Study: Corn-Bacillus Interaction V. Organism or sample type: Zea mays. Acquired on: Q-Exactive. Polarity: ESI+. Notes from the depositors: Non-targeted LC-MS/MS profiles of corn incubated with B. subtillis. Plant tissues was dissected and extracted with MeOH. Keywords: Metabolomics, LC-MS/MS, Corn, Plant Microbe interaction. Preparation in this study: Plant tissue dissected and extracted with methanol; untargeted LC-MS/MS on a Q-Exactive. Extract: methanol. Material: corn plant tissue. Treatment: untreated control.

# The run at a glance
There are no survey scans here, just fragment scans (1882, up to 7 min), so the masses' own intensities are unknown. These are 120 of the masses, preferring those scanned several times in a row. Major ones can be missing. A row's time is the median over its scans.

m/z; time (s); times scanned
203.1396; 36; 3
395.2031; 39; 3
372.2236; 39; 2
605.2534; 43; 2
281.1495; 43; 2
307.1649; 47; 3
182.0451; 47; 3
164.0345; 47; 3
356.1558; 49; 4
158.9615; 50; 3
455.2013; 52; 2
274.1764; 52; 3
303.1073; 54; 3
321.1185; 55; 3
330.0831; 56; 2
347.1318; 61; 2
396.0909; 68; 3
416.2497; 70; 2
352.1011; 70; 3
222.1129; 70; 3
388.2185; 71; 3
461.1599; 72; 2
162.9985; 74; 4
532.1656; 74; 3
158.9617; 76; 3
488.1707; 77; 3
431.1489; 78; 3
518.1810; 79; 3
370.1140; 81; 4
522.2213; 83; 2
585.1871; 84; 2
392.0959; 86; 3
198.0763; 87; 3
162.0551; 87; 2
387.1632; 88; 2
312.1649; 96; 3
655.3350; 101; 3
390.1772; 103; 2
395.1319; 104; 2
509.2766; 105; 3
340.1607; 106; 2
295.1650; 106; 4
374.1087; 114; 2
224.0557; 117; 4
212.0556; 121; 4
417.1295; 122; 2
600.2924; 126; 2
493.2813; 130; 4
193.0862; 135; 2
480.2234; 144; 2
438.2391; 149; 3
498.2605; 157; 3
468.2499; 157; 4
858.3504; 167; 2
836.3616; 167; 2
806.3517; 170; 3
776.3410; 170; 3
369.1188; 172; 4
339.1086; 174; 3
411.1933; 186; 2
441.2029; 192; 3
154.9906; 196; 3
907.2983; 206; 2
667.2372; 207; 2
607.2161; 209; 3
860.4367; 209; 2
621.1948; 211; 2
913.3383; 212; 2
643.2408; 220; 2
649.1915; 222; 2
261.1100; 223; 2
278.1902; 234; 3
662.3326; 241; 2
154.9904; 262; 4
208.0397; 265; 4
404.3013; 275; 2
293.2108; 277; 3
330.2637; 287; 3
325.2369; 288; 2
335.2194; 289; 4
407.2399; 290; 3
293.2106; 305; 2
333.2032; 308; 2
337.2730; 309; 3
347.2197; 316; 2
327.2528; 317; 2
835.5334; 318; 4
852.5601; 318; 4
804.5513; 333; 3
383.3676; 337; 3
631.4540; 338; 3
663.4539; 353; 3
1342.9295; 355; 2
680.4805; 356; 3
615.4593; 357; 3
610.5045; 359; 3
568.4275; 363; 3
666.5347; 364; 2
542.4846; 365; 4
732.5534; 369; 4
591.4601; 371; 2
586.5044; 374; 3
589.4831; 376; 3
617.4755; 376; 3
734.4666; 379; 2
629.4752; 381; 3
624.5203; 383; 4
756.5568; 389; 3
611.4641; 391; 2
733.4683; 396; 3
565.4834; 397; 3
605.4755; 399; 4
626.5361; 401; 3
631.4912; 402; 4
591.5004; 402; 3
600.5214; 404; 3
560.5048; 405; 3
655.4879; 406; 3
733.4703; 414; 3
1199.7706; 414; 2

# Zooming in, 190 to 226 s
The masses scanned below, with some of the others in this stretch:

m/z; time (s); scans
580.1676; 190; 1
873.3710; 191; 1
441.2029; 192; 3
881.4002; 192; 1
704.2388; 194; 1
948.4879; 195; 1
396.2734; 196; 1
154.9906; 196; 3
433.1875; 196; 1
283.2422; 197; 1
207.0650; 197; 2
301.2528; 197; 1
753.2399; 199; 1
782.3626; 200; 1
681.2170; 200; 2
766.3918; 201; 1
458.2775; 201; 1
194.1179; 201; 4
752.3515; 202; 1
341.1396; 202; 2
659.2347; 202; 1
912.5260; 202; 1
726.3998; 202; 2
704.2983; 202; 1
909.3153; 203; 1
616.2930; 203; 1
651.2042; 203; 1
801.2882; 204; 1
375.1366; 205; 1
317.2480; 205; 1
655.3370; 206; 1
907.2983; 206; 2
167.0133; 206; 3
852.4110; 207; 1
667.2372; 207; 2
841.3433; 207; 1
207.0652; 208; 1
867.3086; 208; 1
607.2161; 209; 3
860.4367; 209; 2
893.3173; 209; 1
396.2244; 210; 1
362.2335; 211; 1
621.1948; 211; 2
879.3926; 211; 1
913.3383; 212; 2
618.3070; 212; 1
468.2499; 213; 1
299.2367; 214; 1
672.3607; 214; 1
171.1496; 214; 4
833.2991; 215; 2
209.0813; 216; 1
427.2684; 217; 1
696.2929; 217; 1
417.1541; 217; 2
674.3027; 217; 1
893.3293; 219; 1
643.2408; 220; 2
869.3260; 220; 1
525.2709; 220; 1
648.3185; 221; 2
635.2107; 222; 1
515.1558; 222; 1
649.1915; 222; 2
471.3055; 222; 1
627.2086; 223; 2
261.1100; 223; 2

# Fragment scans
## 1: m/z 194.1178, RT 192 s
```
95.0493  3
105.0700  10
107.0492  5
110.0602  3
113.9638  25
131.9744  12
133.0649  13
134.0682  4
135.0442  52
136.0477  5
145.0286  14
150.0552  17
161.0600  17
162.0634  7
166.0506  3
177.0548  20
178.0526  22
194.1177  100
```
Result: Tentative composition C11H16NO2+.

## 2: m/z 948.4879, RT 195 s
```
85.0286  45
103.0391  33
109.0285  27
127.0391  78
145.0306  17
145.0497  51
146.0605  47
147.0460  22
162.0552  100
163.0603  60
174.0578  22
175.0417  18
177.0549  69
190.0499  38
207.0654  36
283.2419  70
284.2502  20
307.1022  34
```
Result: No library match. No formula scored well. Low-mass fragments fit 103.0391 C4H7O3+, 85.0286 C4H5O2+.

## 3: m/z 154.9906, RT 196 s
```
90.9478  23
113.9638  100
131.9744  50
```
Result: Reads as inorganic or metal-containing ion.

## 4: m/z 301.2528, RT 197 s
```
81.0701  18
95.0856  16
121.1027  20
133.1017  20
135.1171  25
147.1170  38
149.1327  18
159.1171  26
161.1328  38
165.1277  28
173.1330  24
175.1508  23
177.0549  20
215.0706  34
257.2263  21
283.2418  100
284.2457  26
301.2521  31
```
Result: The ion is C21H33O+.
Annotated peaks: m/z 301.2521 C21H33O+ precursor; m/z 283.2418 C21H31+ (H2O lost); m/z 257.2263 C19H29+ (C2H4O lost); m/z 173.1330 C13H17+ (C8H16O lost); m/z 165.1277 C11H17O+ (C10H16 lost); m/z 161.1328 C12H17+ (C9H16O lost); m/z 159.1171 C12H15+ (C9H18O lost); m/z 149.1327 C11H17+ (C10H16O lost); m/z 147.1170 C11H15+ (C10H18O lost); m/z 135.1171 C10H15+ (C11H18O lost); m/z 133.1017 C10H13+ (C11H20O lost); m/z 95.0856 C7H11+; m/z 81.0701 C6H9+

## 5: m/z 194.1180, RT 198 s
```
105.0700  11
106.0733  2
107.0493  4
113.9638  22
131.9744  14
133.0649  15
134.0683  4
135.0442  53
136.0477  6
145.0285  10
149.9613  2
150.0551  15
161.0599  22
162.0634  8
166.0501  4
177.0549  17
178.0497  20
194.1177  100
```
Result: Tentative composition C11H16NO2+.

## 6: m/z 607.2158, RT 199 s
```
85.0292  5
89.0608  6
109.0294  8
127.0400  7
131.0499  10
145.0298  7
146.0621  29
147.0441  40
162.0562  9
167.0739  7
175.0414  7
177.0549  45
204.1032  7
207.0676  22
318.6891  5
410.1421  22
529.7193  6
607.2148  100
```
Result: Tentative composition C31H36NaO11+. A better scan would help confirm this.

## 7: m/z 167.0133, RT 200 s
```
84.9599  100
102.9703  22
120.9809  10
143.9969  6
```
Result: Reads as inorganic or metal-containing ion.

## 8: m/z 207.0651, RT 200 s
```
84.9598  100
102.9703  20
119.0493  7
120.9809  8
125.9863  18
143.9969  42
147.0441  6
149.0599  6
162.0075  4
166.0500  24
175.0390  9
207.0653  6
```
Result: Likely calcium adduct ion: CaC5H15N2O4+. May be an in-source fragment.

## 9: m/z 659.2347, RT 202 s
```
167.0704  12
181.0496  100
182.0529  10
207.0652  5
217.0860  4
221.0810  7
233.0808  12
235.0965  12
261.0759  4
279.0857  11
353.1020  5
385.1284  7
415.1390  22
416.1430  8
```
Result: Likely formula C33H38O14 ([M+H]+, ion C33H39O14+).
Annotated peaks: m/z 415.1390 C22H23O8+; m/z 385.1284 C21H21O7+; m/z 353.1020 C20H17O6+; m/z 279.0857 C14H15O6+; m/z 261.0759 C14H13O5+; m/z 235.0965 C13H15O4+; m/z 233.0808 C13H13O4+; m/z 221.0810 C12H13O4+; m/z 217.0860 C13H13O3+; m/z 207.0652 C11H11O4+; m/z 181.0496 C9H9O4+; m/z 167.0704 C9H11O3+

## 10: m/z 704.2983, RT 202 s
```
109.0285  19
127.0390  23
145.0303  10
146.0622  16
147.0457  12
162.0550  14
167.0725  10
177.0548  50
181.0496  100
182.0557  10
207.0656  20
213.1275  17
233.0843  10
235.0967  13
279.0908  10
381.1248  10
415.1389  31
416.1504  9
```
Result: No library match. No formula scored well.

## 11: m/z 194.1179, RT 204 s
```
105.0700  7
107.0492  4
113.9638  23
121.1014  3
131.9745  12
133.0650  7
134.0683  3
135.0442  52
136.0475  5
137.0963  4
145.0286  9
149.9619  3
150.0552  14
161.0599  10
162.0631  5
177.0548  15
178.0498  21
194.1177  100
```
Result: Likely formula C11H15NO2 ([M+H]+, ion C11H16NO2+).

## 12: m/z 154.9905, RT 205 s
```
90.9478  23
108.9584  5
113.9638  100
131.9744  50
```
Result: Reads as inorganic or metal-containing ion.

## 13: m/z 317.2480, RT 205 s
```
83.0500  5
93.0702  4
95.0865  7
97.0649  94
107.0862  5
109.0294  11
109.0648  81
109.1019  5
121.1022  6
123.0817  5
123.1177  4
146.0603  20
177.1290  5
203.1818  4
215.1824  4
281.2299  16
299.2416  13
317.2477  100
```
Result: Likely formula C21H32O2 ([M+H]+, ion C21H33O2+).
Chance of each structure for C21H32O2 [M+H]+: 20-hydroxypregn-4-en-3-one, CC(O)C1CCC2C3CCC4=CC(=O)CCC4(C)C3CCC12C, p=0.05; Calusterone, CC1CC2=CC(=O)CCC2(C)C2CCC3(C)C(CCC3(C)O)C12, p=0.05; none of these, p=0.90
Annotated peaks: m/z 317.2477 C21H33O2+ precursor; m/z 123.1177 C9H15+ (C12H18O2 lost); m/z 121.1022 C9H13+ (C12H20O2 lost); m/z 109.1019 C8H13+; m/z 109.0648 C7H9O+; m/z 109.0294 C6H5O2+; m/z 107.0862 C8H11+; m/z 97.0649 C6H9O+; m/z 95.0865 C7H11+; m/z 93.0702 C7H9+; m/z 83.0500 C5H7O+

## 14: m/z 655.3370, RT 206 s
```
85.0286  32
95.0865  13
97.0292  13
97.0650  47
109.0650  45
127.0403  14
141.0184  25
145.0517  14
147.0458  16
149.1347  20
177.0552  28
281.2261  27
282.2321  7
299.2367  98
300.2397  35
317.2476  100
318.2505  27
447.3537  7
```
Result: Likely formula C33H50O13 ([M+H]+, ion C33H51O13+).
Annotated peaks: m/z 317.2476 C21H33O2+; m/z 299.2367 C21H31O+; m/z 281.2261 C21H29+; m/z 177.0552 C10H9O3+; m/z 141.0184 C6H5O4+; m/z 109.0650 C7H9O+; m/z 97.0650 C6H9O+; m/z 97.0292 C5H5O2+; m/z 95.0865 C7H11+; m/z 85.0286 C4H5O2+

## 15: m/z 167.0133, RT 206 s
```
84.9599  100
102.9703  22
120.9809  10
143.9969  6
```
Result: Reads as inorganic or metal-containing ion.

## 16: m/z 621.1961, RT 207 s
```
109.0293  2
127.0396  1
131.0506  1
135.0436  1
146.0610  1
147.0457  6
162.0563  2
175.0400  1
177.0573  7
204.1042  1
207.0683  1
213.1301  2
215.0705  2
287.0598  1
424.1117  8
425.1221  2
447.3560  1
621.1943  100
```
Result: Tentative composition C31H34NaO12+. A better scan would help confirm this.

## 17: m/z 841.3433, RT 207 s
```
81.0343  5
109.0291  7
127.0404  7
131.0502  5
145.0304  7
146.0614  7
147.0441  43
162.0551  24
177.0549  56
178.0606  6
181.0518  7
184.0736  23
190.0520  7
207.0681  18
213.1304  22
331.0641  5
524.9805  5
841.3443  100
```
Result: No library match. No formula scored well. Low-mass fragments fit 109.0291 C6H5O2+, 81.0343 C5H5O+.

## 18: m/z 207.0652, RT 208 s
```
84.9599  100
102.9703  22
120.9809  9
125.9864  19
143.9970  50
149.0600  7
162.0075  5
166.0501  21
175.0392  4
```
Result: Likely calcium adduct ion: CaC5H15N2O4+. May be an in-source fragment.

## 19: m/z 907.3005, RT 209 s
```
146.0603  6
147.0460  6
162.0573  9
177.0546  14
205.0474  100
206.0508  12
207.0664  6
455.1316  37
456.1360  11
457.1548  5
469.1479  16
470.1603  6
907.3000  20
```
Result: Tentative composition C44H52NaO19+.
Annotated peaks: m/z 907.3000 C44H52NaO19+ precursor; m/z 207.0664 C11H11O4+; m/z 205.0474 C9H10NaO4+; m/z 177.0546 C10H9O3+

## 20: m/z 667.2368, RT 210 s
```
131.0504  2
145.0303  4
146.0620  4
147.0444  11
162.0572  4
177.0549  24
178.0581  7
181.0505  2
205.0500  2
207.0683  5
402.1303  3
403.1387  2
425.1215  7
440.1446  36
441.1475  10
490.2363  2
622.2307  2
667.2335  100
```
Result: Tentatively COc1cc(C(O)C(CO)Oc2c(OC)cc(C3OCC4C(c5cc(OC)c(O)c(OC)c5)OCC34)cc2OC)cc(OC)c1O or a related isomer (C33H40O13, [M+Na]+).
Chance of each structure for C33H40O13 [M+Na]+: COc1cc(C(O)C(CO)Oc2c(OC)cc(C3OCC4C(c5cc(OC)c(O)c(OC)c5)OCC34)cc2OC)cc(OC)c1O, p=0.11; COc1cc(C2OCC3C(c4cc(OC)c(OC(CO)C(O)c5ccc(OC)c(O)c5OC)c(OC)c4)OCC23)cc(OC)c1O, p=0.03; none of these, p=0.86
Annotated peaks: m/z 667.2335 C33H40NaO13+ precursor; m/z 205.0500 C11H9O4+; m/z 181.0505 C9H9O4+; m/z 177.0549 C10H9O3+; m/z 147.0444 C9H7O2+

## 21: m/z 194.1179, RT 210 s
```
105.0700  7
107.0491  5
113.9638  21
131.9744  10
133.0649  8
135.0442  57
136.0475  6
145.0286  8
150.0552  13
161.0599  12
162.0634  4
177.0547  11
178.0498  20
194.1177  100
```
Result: Likely formula C11H15NO2 ([M+H]+, ion C11H16NO2+).

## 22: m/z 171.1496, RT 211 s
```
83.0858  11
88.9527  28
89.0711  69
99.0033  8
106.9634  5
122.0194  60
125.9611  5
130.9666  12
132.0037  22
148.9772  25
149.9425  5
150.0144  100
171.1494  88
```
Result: Tentative composition C9H19N2O+. The call may need more than this one scan. Some main peaks are unassigned, so the spectrum may be mixed.

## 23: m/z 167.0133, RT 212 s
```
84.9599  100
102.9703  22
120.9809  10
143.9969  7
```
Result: Reads as inorganic or metal-containing ion.

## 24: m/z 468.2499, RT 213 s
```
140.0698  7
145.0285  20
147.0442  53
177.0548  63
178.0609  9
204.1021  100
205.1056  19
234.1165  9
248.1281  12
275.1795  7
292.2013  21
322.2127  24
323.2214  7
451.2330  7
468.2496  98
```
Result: The ion is C26H34N3O5+.
Annotated peaks: m/z 468.2496 C26H34N3O5+ precursor; m/z 322.2127 C17H28N3O3+ (C9H6O2 lost); m/z 292.2013 C16H26N3O2+ (C10H8O3 lost); m/z 275.1795 C21H23+ (C5H11N3O5 lost); m/z 248.1281 C14H18NO3+; m/z 204.1021 C12H14NO2+; m/z 177.0548 C10H9O3+; m/z 147.0442 C9H7O2+; m/z 145.0285 C9H5O2+; m/z 140.0698 C7H10NO2+

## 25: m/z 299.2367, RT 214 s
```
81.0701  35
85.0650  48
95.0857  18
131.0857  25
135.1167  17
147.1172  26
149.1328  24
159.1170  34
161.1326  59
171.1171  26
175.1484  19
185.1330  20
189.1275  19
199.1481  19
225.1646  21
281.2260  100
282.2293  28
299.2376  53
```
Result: The ion is C21H31O+. Likely class: Steroids and steroid derivatives.
Annotated peaks: m/z 299.2376 C21H31O+ precursor; m/z 281.2260 C21H29+ (H2O lost); m/z 225.1646 C17H21+ (C4H10O lost); m/z 199.1481 C15H19+ (C6H12O lost); m/z 189.1275 C13H17O+ (C8H14 lost); m/z 185.1330 C14H17+ (C7H14O lost); m/z 175.1484 C13H19+ (C8H12O lost); m/z 171.1171 C13H15+ (C8H16O lost); m/z 161.1326 C12H17+ (C9H14O lost); m/z 159.1170 C12H15+ (C9H16O lost); m/z 149.1328 C11H17+ (C10H14O lost); m/z 147.1172 C11H15+ (C10H16O lost); m/z 135.1167 C10H15+ (C11H16O lost); m/z 131.0857 C10H11+ (C11H20O lost); m/z 95.0857 C7H11+; m/z 85.0650 C5H9O+; m/z 81.0701 C6H9+

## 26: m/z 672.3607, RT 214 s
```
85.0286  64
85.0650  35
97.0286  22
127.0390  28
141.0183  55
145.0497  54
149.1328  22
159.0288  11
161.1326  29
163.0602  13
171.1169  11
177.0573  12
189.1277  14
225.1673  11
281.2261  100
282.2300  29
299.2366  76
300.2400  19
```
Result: Likely formula C33H50O13 ([M+NH4]+, ion C33H54NO13+).
Annotated peaks: m/z 299.2366 C21H31O+; m/z 281.2261 C21H29+; m/z 189.1277 C13H17O+; m/z 177.0573 C13H7N+•; m/z 171.1169 C13H15+; m/z 163.0602 C6H11O5+; m/z 161.1326 C12H17+; m/z 159.0288 C6H7O5+; m/z 149.1328 C11H17+; m/z 145.0497 C6H9O4+; m/z 141.0183 C6H5O4+; m/z 127.0390 C6H7O3+; m/z 97.0286 C5H5O2+; m/z 85.0650 C5H9O+; m/z 85.0286 C4H5O2+

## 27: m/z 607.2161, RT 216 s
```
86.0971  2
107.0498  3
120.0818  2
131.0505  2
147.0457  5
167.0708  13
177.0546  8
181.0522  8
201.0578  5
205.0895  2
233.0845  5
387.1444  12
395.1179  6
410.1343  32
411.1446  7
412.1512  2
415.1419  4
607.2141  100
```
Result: Likely formula C31H36O11 ([M+Na]+, ion C31H36NaO11+). A better scan would help confirm this.
Chance of each structure for C31H36O11 [M+Na]+: Hedyotol C, COc1cc(C(O)C(CO)Oc2c(OC)cc(C3OCC4C(c5ccc(O)c(OC)c5)OCC34)cc2OC)ccc1O, p=0.21; buddlenol B, COc1cc(C(O)C(CO)Oc2c(OC)cc(C3Oc4c(OC)cc(C=CCO)cc4C3CO)cc2OC)ccc1O, p=0.10; COc1ccc(C(O)C(CO)Oc2c(OC)cc(C3OCC4C(c5ccc(O)c(OC)c5)OCC34)cc2OC)cc1O, p=0.04; none of these, p=0.65
Annotated peaks: m/z 607.2141 C31H36NaO11+ precursor; m/z 415.1419 C22H23O8+ (C9H13NaO3 lost); m/z 177.0546 C10H9O3+; m/z 167.0708 C9H11O3+; m/z 107.0498 C7H7O+

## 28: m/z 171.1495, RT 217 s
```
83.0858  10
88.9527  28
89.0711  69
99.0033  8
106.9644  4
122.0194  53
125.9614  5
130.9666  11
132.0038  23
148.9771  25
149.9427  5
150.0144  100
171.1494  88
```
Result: Tentative composition C9H19N2O+. The call may need more than this one scan. Some main peaks are unassigned, so the spectrum may be mixed.

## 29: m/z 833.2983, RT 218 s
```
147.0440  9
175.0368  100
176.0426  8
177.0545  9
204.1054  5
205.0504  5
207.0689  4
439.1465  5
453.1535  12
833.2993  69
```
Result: Likely formula C42H50O16 ([M+Na]+, ion C42H50NaO16+). A better scan would help confirm this.
Chance of each structure for C42H50O16 [M+Na]+: COc1cc(C(O)C(CO)Oc2c(OC)cc(C3OCC4C(c5cc(OC)c(OC(CO)C(O)c6ccc(O)c(OC)c6)c(OC)c5)OCC34)cc2OC)ccc1O, p=0.16; COc1cc(C(O)C(CO)Oc2ccc(C(O)C(CO)Oc3c(OC)cc(C4OCC5C(c6cc(OC)c(O)c(OC)c6)OCC45)cc3OC)cc2OC)ccc1O, p=0.04; COc1cc(C(O)C(CO)Oc2c(OC)cc(C(O)C(CO)Oc3c(OC)cc(C4Oc5c(OC)cc(C=CCO)cc5C4CO)cc3OC)cc2OC)ccc1O, p=0.03; COc1cc(C(O)C(CO)Oc2c(OC)cc(C3OCC4C(c5cc(OC)c(OC(CO)C(O)c6cccc(O)c6OC)c(OC)c5)OCC34)cc2OC)ccc1O, p=0.03; none of these, p=0.74
Annotated peaks: m/z 833.2993 C42H50NaO16+ precursor; m/z 205.0504 C11H9O4+; m/z 177.0545 C10H9O3+; m/z 175.0368 C8H8NaO3+; m/z 147.0440 C9H7O2+

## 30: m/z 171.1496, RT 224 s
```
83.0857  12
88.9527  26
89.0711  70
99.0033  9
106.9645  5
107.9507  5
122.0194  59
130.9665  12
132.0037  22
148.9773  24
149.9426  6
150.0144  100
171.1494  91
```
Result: Tentative composition C9H19N2O+. The call may need more than this one scan. Some main peaks are unassigned, so the spectrum may be mixed.

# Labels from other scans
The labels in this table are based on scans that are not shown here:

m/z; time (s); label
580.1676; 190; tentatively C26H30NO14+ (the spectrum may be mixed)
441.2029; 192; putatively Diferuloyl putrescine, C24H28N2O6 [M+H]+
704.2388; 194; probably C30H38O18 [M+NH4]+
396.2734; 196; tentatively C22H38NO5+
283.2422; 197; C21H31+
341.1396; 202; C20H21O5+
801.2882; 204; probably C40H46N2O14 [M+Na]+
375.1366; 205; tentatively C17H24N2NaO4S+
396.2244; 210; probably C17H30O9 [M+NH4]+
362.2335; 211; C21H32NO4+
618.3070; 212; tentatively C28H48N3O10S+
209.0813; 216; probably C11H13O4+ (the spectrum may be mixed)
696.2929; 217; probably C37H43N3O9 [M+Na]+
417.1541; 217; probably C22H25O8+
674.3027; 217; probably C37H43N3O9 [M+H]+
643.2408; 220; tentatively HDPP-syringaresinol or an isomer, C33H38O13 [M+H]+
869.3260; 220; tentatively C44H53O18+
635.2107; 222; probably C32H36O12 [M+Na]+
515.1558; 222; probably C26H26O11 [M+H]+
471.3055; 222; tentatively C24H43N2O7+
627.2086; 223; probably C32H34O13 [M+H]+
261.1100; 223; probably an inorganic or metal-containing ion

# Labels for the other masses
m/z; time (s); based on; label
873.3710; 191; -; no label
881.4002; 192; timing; probably [2M+H]+ of the molecule that gives 441.2029 (putatively Diferuloyl putrescine)
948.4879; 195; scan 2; no label
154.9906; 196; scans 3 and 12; probably an inorganic or metal-containing ion
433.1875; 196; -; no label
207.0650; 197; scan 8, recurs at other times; probably a calcium adduct ion (perhaps background, or a peak's tail)
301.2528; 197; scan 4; C21H33O+
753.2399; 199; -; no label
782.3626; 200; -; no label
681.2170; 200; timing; probably [M+Na]+ of the molecule that gives 659.2347 (C33H38O14)
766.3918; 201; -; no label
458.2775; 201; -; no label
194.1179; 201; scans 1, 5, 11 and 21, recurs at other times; probably C11H15NO2 [M+H]+ (perhaps background, or a peak's tail)
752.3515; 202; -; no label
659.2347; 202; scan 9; probably C33H38O14 [M+H]+
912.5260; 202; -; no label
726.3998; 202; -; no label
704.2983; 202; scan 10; no label
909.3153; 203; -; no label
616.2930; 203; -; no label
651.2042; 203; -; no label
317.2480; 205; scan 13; probably C21H32O2 [M+H]+
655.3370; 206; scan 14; probably C33H50O13 [M+H]+
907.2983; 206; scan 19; tentatively C44H52NaO19+
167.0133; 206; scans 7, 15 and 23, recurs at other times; probably an inorganic or metal-containing ion (perhaps background, or a peak's tail)
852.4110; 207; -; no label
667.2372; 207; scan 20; tentatively COc1cc(C(O)C(CO)Oc2c(OC)cc(C3OCC4C(c5cc(OC)c(O)c(OC)c5)OCC34)cc2OC)cc(OC)c1O or an isomer, C33H40O13 [M+Na]+
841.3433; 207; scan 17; no label
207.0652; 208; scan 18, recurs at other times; probably a calcium adduct ion (perhaps background, or a peak's tail)
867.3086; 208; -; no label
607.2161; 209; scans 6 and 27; probably C31H36O11 [M+Na]+
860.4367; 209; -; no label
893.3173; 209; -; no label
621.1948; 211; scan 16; tentatively C31H34NaO12+
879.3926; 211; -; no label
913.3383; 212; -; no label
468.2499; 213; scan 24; C26H34N3O5+
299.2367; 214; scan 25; C21H31O+
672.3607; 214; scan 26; probably C33H50O13 [M+NH4]+
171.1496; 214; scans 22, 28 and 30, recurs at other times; tentatively C9H19N2O+ (the spectrum may be mixed) (perhaps background, or a peak's tail)
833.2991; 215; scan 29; probably C42H50O16 [M+Na]+
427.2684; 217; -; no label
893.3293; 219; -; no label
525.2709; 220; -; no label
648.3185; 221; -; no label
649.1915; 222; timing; probably [M+Na]+ of the molecule that gives 627.2086 (C32H34O13)

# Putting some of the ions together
- At 192 s, 2 masses probably come from one molecule, putatively Diferuloyl putrescine (C24H28N2O6): 441.2029 [M+H]+ and 881.4002 [2M+H]+.
- At 202 s, 2 masses probably come from one molecule, C33H38O14: 659.2347 [M+H]+ and 681.2170 [M+Na]+.
- At 223 s, 2 masses probably come from one molecule, C32H34O13: 627.2086 [M+H]+ and 649.1915 [M+Na]+.